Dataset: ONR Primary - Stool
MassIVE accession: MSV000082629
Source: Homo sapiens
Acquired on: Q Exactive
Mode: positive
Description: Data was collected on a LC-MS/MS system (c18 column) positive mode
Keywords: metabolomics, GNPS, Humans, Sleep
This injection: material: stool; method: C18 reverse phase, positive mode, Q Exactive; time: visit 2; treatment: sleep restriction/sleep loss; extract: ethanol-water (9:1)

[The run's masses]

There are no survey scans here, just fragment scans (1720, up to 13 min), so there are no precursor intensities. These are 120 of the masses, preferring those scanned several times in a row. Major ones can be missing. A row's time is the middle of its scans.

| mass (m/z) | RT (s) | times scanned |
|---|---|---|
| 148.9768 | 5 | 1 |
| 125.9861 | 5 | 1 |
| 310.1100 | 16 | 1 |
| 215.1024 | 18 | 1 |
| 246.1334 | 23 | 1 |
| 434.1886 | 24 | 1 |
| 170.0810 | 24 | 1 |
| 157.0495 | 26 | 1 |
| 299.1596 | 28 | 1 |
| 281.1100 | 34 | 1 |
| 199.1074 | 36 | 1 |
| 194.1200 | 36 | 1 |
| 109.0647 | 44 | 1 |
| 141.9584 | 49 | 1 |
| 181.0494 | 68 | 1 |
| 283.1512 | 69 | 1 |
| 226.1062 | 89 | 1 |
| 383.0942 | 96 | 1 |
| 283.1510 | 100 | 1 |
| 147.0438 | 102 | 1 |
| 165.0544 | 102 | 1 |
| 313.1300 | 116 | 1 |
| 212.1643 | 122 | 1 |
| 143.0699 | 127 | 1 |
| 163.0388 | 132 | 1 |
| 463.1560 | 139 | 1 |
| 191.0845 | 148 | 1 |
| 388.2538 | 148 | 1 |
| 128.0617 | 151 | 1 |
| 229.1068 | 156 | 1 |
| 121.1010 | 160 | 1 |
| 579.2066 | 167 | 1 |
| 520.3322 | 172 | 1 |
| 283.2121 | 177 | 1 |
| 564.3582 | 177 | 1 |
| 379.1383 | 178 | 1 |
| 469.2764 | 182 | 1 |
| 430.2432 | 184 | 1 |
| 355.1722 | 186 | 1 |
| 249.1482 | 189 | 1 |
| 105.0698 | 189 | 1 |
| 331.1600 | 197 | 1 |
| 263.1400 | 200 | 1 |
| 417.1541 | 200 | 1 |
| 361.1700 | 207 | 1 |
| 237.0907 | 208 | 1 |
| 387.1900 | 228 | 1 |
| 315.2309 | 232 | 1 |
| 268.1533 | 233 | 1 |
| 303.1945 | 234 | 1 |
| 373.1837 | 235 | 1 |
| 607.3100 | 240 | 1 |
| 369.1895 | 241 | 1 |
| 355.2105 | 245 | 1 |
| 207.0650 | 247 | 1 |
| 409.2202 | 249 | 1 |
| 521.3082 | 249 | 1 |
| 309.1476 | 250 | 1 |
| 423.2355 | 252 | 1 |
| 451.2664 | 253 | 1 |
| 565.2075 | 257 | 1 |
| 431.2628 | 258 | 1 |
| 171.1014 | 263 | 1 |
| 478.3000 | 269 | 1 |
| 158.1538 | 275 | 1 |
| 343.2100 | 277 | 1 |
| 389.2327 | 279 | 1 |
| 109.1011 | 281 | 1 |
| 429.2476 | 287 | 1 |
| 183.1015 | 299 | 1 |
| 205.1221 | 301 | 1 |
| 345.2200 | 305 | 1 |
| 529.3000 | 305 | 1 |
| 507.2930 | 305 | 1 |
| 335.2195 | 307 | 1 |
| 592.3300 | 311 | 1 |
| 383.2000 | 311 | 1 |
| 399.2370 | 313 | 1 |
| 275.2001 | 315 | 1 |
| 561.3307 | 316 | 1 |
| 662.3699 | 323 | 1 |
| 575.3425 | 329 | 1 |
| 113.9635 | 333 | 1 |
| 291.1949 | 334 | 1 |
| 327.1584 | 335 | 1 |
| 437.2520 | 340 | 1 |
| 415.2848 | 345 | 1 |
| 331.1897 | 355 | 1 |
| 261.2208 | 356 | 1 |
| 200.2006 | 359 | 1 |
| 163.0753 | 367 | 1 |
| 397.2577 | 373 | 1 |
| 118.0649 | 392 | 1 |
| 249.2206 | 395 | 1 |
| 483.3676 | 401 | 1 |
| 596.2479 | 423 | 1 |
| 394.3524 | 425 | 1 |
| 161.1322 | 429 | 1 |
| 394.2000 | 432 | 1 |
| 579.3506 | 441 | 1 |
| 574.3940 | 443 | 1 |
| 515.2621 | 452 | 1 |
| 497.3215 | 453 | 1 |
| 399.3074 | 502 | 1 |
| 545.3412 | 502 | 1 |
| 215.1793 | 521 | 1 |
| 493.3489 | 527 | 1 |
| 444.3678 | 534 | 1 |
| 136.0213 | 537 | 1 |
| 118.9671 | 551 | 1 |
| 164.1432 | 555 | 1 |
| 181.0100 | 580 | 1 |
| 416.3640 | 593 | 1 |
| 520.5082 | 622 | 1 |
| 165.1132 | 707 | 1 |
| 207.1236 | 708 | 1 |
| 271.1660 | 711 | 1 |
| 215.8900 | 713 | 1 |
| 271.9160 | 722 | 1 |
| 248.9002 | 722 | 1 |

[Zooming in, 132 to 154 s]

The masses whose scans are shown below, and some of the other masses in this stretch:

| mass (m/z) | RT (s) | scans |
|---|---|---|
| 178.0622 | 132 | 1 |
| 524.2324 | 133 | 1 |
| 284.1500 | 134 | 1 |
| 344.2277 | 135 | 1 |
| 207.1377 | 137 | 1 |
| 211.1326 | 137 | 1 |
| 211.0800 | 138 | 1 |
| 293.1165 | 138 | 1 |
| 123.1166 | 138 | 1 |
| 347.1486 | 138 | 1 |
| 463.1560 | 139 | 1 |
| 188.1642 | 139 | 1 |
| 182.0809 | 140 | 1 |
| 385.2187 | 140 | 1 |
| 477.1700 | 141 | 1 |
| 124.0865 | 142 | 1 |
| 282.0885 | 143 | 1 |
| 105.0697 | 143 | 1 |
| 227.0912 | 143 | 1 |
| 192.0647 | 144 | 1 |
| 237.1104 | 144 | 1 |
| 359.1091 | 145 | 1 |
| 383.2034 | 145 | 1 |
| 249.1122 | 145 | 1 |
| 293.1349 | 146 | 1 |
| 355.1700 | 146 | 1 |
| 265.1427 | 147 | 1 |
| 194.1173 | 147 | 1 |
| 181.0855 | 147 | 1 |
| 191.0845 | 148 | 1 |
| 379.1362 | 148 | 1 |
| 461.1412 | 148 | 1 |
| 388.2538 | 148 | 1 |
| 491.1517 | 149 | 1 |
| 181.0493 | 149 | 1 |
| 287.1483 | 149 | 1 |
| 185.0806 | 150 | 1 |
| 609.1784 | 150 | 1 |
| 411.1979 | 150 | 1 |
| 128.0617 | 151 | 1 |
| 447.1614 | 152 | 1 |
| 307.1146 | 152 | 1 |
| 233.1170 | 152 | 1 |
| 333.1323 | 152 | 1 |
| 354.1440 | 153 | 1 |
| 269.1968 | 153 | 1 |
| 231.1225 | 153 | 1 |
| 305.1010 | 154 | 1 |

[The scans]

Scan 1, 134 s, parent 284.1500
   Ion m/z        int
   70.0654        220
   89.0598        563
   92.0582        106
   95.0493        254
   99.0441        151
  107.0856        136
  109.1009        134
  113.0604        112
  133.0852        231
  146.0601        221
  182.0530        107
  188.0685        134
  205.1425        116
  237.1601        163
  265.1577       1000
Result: Small ions: 109.1009 C8H13+, 107.0856 C8H11+, 99.0441 C5H7O2+, 95.0493 C6H7O+, 89.0598 C4H9O2+, 70.0654 C4H8N+. Often a marker: 89.0598 (polyethylene glycol unit), 70.0654 (proline immonium); isomers are possible.

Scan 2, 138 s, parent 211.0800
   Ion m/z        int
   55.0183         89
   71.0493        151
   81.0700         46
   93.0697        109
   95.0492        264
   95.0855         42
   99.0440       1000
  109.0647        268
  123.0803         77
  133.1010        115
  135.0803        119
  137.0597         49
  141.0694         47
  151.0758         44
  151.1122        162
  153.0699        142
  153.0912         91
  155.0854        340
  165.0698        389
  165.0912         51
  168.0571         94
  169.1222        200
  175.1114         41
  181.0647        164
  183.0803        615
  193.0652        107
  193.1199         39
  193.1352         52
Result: Small ions: 165.0912 C10H13O2+, 153.0912 C9H13O2+, 151.1122 C10H15O+, 135.0803 C9H11O+, 133.1010 C10H13+, 123.0803 C8H11O+, 109.0647 C7H9O+, 99.0440 C5H7O2+, 95.0492 C6H7O+, 93.0697 C7H9+, 71.0493 C4H7O+, 55.0183 C3H3O+.

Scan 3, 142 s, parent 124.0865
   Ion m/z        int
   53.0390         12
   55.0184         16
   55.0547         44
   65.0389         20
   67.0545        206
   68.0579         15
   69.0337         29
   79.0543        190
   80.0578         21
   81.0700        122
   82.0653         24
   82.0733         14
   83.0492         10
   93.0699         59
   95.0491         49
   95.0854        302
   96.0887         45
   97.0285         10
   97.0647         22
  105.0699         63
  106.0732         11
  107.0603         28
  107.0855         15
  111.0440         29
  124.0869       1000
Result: C6H10N3+; most likely C6H9N3 as [M+H]+. No structure assigned.

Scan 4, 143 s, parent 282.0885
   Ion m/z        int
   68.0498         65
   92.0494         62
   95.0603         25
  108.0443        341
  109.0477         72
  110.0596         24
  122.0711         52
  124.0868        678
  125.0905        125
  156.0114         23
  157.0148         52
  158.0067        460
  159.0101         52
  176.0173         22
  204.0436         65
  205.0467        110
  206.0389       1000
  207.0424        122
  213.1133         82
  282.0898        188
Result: Small ions: 124.0868 C6H10N3+, 122.0711 C6H8N3+, 108.0443 C6H6NO+, 92.0494 C6H6N+, 68.0498 C4H6N+.

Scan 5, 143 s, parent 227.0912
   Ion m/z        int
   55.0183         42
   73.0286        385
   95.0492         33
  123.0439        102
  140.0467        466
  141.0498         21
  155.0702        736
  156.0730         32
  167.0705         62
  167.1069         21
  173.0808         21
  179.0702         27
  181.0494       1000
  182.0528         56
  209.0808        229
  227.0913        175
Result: [M+H]+ of C11H14O5; a weak lead is COc1cc(C(=O)CCO)cc(OC)c1O or something close to it. Estimated probability 0.52. Likely class: Organooxygen compounds.
Fragment ions:
  m/z 227.0913 precursor
  m/z 209.0808 C11H13O4+ loss of H2O
  m/z 181.0494 C9H9O4+ loss of C2H6O
  m/z 167.0705 C9H11O3+ loss of C2H4O2
  m/z 155.0702 C8H11O3+ loss of C3H4O2
  m/z 140.0467 C7H8O3+•
  m/z 123.0439 C7H7O2+ loss of C4H8O3
  m/z 73.0286 C3H5O2+ loss of C8H10O3
  m/z 55.0183 C3H3O+ loss of C8H12O4
Structure candidates for C11H14O5 [M+H]+, most likely first:
  COc1cc(C(=O)CCO)cc(OC)c1O 43%
  something else 57%

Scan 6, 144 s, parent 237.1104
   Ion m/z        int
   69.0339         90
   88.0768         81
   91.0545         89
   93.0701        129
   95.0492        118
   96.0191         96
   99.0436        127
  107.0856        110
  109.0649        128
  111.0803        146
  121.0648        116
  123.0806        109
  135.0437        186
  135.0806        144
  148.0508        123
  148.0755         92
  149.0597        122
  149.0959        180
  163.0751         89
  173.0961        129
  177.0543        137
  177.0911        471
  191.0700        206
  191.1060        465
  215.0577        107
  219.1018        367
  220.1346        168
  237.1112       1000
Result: Precursor loses CH2O2 to 191.1060, C2H6O to 191.0700. Small ions: 149.0959 C10H13O+, 135.0806 C9H11O+, 123.0806 C8H11O+, 121.0648 C8H9O+, 111.0803 C7H11O+, 109.0649 C7H9O+, 107.0856 C8H11+, 96.0191 C3H2N3O+, 95.0492 C6H7O+, 93.0701 C7H9+, 91.0545 C7H7+, 69.0339 C4H5O+. Often a marker: 91.0545 (benzyl or tropylium); isomers are possible.

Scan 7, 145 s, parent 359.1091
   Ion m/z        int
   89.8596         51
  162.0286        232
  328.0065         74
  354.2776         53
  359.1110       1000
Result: Ion formula probably C17H20NaO7+. Estimated probability 0.52.
Fragment ions:
  m/z 359.1110 precursor
  m/z 162.0286 C7H7NaO3+•

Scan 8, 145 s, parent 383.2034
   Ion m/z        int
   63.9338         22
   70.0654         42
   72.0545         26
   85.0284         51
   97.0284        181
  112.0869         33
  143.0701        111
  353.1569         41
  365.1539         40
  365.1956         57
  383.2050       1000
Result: Small ions: 143.0701 C7H11O3+, 112.0869 C5H10N3+, 97.0284 C5H5O2+, 85.0284 C4H5O2+, 70.0654 C4H8N+. Often a marker: 70.0654 (proline immonium); isomers are possible.

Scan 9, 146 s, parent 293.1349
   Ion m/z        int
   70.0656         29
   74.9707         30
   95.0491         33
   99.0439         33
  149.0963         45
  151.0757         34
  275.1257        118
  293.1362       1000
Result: Precursor loses H2O to 275.1257. Small ions: 151.0757 C9H11O2+, 149.0963 C10H13O+, 99.0439 C5H7O2+, 95.0491 C6H7O+, 70.0656 C4H8N+. Often a marker: 70.0656 (proline immonium); isomers are possible.

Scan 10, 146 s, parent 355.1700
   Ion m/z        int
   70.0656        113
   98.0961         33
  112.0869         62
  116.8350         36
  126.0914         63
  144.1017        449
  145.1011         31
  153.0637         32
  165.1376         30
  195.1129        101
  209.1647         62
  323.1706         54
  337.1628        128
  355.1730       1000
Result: Formula candidates: C13H27N2O9+, score 0.62. If right, neutral C13H26N2O9, [M+H]+. Assuming C13H27N2O9+: assigned product ions: 209.1647 C12H21N2O+, 195.1129 C10H15N2O2+, 165.1376 C10H17N2+, 145.1011 C11H13+, 144.1017 C7H14NO2+, 126.0914 C7H12NO+, 98.0961 C6H12N+, 70.0656 C4H8N+.

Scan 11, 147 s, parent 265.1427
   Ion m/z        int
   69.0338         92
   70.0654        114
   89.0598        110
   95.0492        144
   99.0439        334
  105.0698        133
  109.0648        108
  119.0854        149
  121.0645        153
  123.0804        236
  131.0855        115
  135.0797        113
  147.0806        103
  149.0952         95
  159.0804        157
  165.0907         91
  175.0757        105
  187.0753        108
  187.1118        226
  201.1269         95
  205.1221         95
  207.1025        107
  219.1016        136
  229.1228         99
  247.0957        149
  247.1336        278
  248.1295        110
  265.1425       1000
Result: Precursor loses H2O to 247.1336, 2 H2O to 229.1228, C2H6O to 219.1016, C6H10O4 to 119.0854. Small ions: 131.0855 C10H11+, 123.0804 C8H11O+, 121.0645 C8H9O+, 119.0854 C9H11+, 109.0648 C7H9O+, 105.0698 C8H9+, 99.0439 C5H7O2+, 95.0492 C6H7O+, 89.0598 C4H9O2+, 70.0654 C4H8N+, 69.0338 C4H5O+. Often a marker: 89.0598 (polyethylene glycol unit), 70.0654 (proline immonium); isomers are possible.

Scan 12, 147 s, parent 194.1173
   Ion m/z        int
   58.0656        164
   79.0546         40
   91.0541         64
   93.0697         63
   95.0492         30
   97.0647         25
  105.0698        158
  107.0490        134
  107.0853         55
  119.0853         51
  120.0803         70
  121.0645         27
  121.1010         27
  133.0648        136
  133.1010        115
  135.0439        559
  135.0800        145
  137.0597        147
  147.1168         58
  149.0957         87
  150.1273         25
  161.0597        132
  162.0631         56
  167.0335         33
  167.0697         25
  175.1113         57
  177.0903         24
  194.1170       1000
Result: C11H16NO2+; most likely C11H15NO2 as [M+H]+. No structure assigned. Estimated probability 0.85.
Fragment ions:
  m/z 194.1170 precursor
  m/z 177.0903 C11H13O2+ loss of NH3
  m/z 150.1273 C10H16N+ loss of CO2
  m/z 149.0957 C10H13O+ loss of CH3NO
  m/z 137.0597 C8H9O2+ loss of C3H7N
  m/z 135.0800 C9H11O+ loss of C2H5NO
  m/z 135.0439 C8H7O2+ loss of C3H9N
  m/z 133.1010 C10H13+ loss of CH3NO2
  m/z 133.0648 C9H9O+ loss of C2H7NO
  m/z 121.1010 C9H13+ loss of C2H3NO2
  m/z 121.0645 C8H9O+ loss of C3H7NO
  m/z 120.0803 C8H10N+ loss of C3H6O2
  m/z 119.0853 C9H11+ loss of C2H5NO2
  m/z 107.0853 C8H11+ loss of C3H5NO2
  m/z 107.0490 C7H7O+ loss of C4H9NO
  m/z 105.0698 C8H9+ loss of C3H7NO2
  m/z 97.0647 C6H9O+ loss of C5H7NO
  m/z 95.0492 C6H7O+ loss of C5H9NO
  m/z 93.0697 C7H9+ loss of C4H7NO2
  m/z 91.0541 C7H7+ loss of C4H9NO2
  m/z 79.0546 C6H7+ loss of C5H9NO2
  m/z 58.0656 C3H8N+ loss of C8H8O2
Structure candidates for C11H15NO2 [M+H]+, most likely first:
  3,4-Methylenedioxy-N-methylamphetamine (MDMA), CNC(C)Cc1ccc2c(c1)OCO2 14%
  something else 86%

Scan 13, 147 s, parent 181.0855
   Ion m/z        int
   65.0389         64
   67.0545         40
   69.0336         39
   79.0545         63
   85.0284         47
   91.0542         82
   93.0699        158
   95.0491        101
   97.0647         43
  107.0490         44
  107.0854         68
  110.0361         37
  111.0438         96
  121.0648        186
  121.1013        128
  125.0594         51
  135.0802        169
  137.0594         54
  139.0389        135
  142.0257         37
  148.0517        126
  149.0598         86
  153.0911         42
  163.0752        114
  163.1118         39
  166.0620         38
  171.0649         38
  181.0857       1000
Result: The ion is C10H13O3+. A better scan would help confirm this. Estimated probability 0.97.
Fragment ions:
  m/z 181.0857 precursor
  m/z 166.0620 C9H10O3+•
  m/z 163.0752 C10H11O2+ loss of H2O
  m/z 153.0911 C9H13O2+ loss of CO
  m/z 149.0598 C9H9O2+ loss of CH4O
  m/z 148.0517 C9H8O2+•
  m/z 139.0389 C7H7O3+ loss of C3H6
  m/z 137.0594 C8H9O2+ loss of C2H4O
  m/z 135.0802 C9H11O+ loss of CH2O2
  m/z 125.0594 C7H9O2+ loss of C3H4O
  m/z 121.0648 C8H9O+ loss of C2H4O2
  m/z 111.0438 C6H7O2+ loss of C4H6O
  m/z 110.0361 C6H6O2+•
  m/z 107.0854 C8H11+ loss of C2H2O3
  m/z 107.0490 C7H7O+ loss of C3H6O2
  m/z 97.0647 C6H9O+ loss of C4H4O2
  m/z 95.0491 C6H7O+ loss of C4H6O2
  m/z 93.0699 C7H9+ loss of C3H4O3
  m/z 91.0542 C7H7+ loss of C3H6O3
  m/z 85.0284 C4H5O2+ loss of C6H8O
  m/z 79.0545 C6H7+ loss of C4H6O3
  m/z 69.0336 C4H5O+ loss of C6H8O2
  m/z 67.0545 C5H7+ loss of C5H6O3
  m/z 65.0389 C5H5+ loss of C5H8O3

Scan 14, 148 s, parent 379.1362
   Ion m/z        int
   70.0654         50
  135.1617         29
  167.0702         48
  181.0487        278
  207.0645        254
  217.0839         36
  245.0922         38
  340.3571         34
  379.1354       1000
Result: Precursor loses C6H10O5 to 217.0839. Small ions: 70.0654 C4H8N+. Often a marker: 70.0654 (proline immonium); isomers are possible.

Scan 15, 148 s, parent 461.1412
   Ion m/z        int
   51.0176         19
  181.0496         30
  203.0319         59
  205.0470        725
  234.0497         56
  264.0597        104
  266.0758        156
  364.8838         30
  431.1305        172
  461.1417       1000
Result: C21H26NaO10+; most likely C21H26O10 as [M+Na]+. No structure assigned. Estimated probability 0.90.
Fragment ions:
  m/z 461.1417 precursor
  m/z 431.1305 C20H24NaO9+ loss of CH2O
  m/z 266.0758 C11H15NaO6+•
  m/z 264.0597 C11H13NaO6+•
  m/z 205.0470 C9H10NaO4+
  m/z 203.0319 C9H8NaO4+
  m/z 181.0496 C9H9O4+
Structure candidates for C21H26O10 [M+Na]+, most likely first:
  COc1cc(C(O)C(CO)Oc2c(OC)cc(C(=O)C(O)CO)cc2OC)ccc1O (in silico) 16%
  something else 84%

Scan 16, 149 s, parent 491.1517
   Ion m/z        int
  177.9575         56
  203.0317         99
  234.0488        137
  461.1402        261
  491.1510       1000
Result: C22H28NaO11+; most likely C22H28O11 as [M+Na]+. No structure assigned. Estimated probability 0.88.
Fragment ions:
  m/z 491.1510 precursor
  m/z 461.1402 C21H26NaO10+ loss of CH2O
  m/z 234.0488 C10H11NaO5+•
  m/z 203.0317 C9H8NaO4+
Structure candidates for C22H28O11 [M+Na]+, most likely first:
  COc1cc(C(O)C(CO)Oc2c(OC)cc(C(=O)C(O)CO)cc2OC)cc(OC)c1O (in silico) 20%
  something else 80%

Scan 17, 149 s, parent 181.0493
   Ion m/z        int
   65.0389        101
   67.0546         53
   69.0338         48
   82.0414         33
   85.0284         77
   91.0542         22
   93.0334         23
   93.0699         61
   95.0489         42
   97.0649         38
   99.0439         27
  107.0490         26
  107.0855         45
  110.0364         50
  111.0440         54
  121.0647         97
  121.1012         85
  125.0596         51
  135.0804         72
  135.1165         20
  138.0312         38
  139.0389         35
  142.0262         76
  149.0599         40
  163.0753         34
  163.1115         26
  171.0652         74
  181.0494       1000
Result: [M+H-H2O]+ of C9H10O5; best candidate, uncertain: Syringic acid, COc1cc(C(=O)O)cc(OC)c1O. Estimated probability 0.55.
Fragment ions:
  m/z 181.0494 precursor
  m/z 142.0262 C6H6O4+•
  m/z 139.0389 C7H7O3+ loss of C2H2O
  m/z 138.0312 C7H6O3+•
  m/z 125.0596 C7H9O2+ loss of C2O2
  m/z 111.0440 C6H7O2+ loss of C3H2O2
  m/z 110.0364 C6H6O2+•
  m/z 107.0490 C7H7O+ loss of C2H2O3
  m/z 99.0439 C5H7O2+ loss of C4H2O2
  m/z 97.0649 C6H9O+ loss of C3O3
  m/z 95.0489 C6H7O+ loss of C3H2O3
  m/z 93.0699 C7H9+ loss of C2O4
  m/z 93.0334 C6H5O+ loss of C3H4O3
  m/z 91.0542 C7H7+ loss of C2H2O4
  m/z 85.0284 C4H5O2+ loss of C5H4O2
  m/z 69.0338 C4H5O+ loss of C5H4O3
  m/z 67.0546 C5H7+ loss of C4H2O4
  m/z 65.0389 C5H5+ loss of C4H4O4
Structure candidates for C9H10O5 [M+H-H2O]+, most likely first:
  Syringic acid, COc1cc(C(=O)O)cc(OC)c1O 55%
  3-Hydroxy-4,5-dimethoxybenzoic acid, COc1cc(C(=O)O)cc(O)c1OC 5%
  something else 40%

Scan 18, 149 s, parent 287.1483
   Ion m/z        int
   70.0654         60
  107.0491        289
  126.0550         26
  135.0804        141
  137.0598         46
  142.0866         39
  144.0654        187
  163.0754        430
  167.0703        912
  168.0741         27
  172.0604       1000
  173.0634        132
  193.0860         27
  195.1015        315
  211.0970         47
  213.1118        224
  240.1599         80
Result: C14H23O6+; most likely C14H22O6 as [M+H]+. No structure assigned. Estimated probability 0.79.
Fragment ions:
  m/z 213.1118 C11H17O4+ loss of C3H6O2
  m/z 211.0970 C11H15O4+ loss of C3H8O2
  m/z 195.1015 C11H15O3+ loss of C3H8O3
  m/z 167.0703 C9H11O3+ loss of C5H12O3
  m/z 137.0598 C8H9O2+ loss of C6H14O4
  m/z 135.0804 C9H11O+ loss of C5H12O5
  m/z 107.0491 C7H7O+ loss of C7H16O5
Structure candidates for C14H22O6 [M+H]+, most likely first:
  COc1cc(CCCO)cc(OC)c1OC(CO)CO 29%
  something else 71%

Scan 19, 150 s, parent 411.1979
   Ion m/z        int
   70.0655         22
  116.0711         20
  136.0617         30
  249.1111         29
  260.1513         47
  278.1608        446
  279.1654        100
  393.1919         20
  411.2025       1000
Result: Small ions: 136.0617 C5H6N5+, 70.0655 C4H8N+. Formula candidates: C17H27N6O6+, score 0.19.

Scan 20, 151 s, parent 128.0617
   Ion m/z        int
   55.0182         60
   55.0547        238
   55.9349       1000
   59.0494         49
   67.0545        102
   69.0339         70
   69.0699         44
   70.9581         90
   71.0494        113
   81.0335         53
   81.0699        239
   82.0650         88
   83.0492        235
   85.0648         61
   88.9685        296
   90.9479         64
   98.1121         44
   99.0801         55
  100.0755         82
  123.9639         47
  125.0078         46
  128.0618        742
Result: Small ions: 67.0545 C5H7+.

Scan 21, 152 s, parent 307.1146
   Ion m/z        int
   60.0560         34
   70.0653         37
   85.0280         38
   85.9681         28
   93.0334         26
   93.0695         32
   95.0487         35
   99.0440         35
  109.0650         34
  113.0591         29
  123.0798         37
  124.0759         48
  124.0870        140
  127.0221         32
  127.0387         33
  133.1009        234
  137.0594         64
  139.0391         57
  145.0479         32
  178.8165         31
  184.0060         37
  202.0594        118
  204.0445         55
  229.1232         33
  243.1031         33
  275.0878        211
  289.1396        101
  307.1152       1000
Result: Precursor loses CH4O to 275.0878. Small ions: 139.0391 C7H7O3+, 133.1009 C10H13+, 127.0387 C6H7O3+, 124.0870 C6H10N3+, 109.0650 C7H9O+, 99.0440 C5H7O2+, 95.0487 C6H7O+, 93.0695 C7H9+, 93.0334 C6H5O+, 85.0280 C4H5O2+, 70.0653 C4H8N+. Often a marker: 70.0653 (proline immonium); isomers are possible. Formula candidates: C12H15N6O4+, score 0.32.

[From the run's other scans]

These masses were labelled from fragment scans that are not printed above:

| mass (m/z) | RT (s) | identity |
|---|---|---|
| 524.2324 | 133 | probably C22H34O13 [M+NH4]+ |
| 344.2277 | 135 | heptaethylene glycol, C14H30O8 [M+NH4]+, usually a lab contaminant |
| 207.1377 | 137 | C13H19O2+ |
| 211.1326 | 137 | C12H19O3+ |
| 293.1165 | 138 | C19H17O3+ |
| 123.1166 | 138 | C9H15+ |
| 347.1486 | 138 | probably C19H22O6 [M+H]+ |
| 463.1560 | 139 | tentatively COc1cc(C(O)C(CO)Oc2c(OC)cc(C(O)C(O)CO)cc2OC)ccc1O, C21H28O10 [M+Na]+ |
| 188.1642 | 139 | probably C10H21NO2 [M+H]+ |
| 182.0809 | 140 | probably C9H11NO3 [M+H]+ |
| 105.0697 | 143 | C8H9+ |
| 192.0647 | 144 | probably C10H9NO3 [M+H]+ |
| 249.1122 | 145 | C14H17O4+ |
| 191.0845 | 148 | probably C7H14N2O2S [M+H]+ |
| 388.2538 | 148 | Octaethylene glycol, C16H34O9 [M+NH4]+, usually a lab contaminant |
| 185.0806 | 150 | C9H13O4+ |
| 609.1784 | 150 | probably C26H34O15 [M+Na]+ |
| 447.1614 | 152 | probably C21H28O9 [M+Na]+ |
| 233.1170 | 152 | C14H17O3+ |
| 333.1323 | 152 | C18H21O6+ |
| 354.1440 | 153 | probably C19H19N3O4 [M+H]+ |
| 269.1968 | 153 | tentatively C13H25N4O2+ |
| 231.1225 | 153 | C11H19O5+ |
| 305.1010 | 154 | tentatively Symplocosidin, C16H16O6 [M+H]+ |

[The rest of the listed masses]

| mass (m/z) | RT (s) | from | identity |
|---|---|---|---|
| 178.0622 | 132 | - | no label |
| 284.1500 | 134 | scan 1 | no label |
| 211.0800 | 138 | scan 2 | no label |
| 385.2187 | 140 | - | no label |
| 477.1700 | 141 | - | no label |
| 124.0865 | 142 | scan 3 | probably C6H9N3 [M+H]+ |
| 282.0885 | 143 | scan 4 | no label |
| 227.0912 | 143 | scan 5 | tentatively COc1cc(C(=O)CCO)cc(OC)c1O or an isomer, C11H14O5 [M+H]+ |
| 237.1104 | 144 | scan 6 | no label |
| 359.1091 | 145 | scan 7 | tentatively C17H20NaO7+ |
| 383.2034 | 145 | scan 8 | no label |
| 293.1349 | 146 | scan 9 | no label |
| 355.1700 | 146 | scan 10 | no label |
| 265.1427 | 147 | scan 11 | no label |
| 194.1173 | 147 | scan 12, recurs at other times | probably C11H15NO2 [M+H]+ (perhaps background, or a peak's tail) |
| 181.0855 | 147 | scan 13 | probably C10H13O3+ |
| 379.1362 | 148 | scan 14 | no label |
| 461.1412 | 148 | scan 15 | probably C21H26O10 [M+Na]+ |
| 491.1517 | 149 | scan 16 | probably C22H28O11 [M+Na]+ |
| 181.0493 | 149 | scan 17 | tentatively Syringic acid, C9H10O5 [M+H-H2O]+ |
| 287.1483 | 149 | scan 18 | probably C14H22O6 [M+H]+ |
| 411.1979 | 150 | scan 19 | no label |
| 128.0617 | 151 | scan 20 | no label |
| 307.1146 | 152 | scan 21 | no label |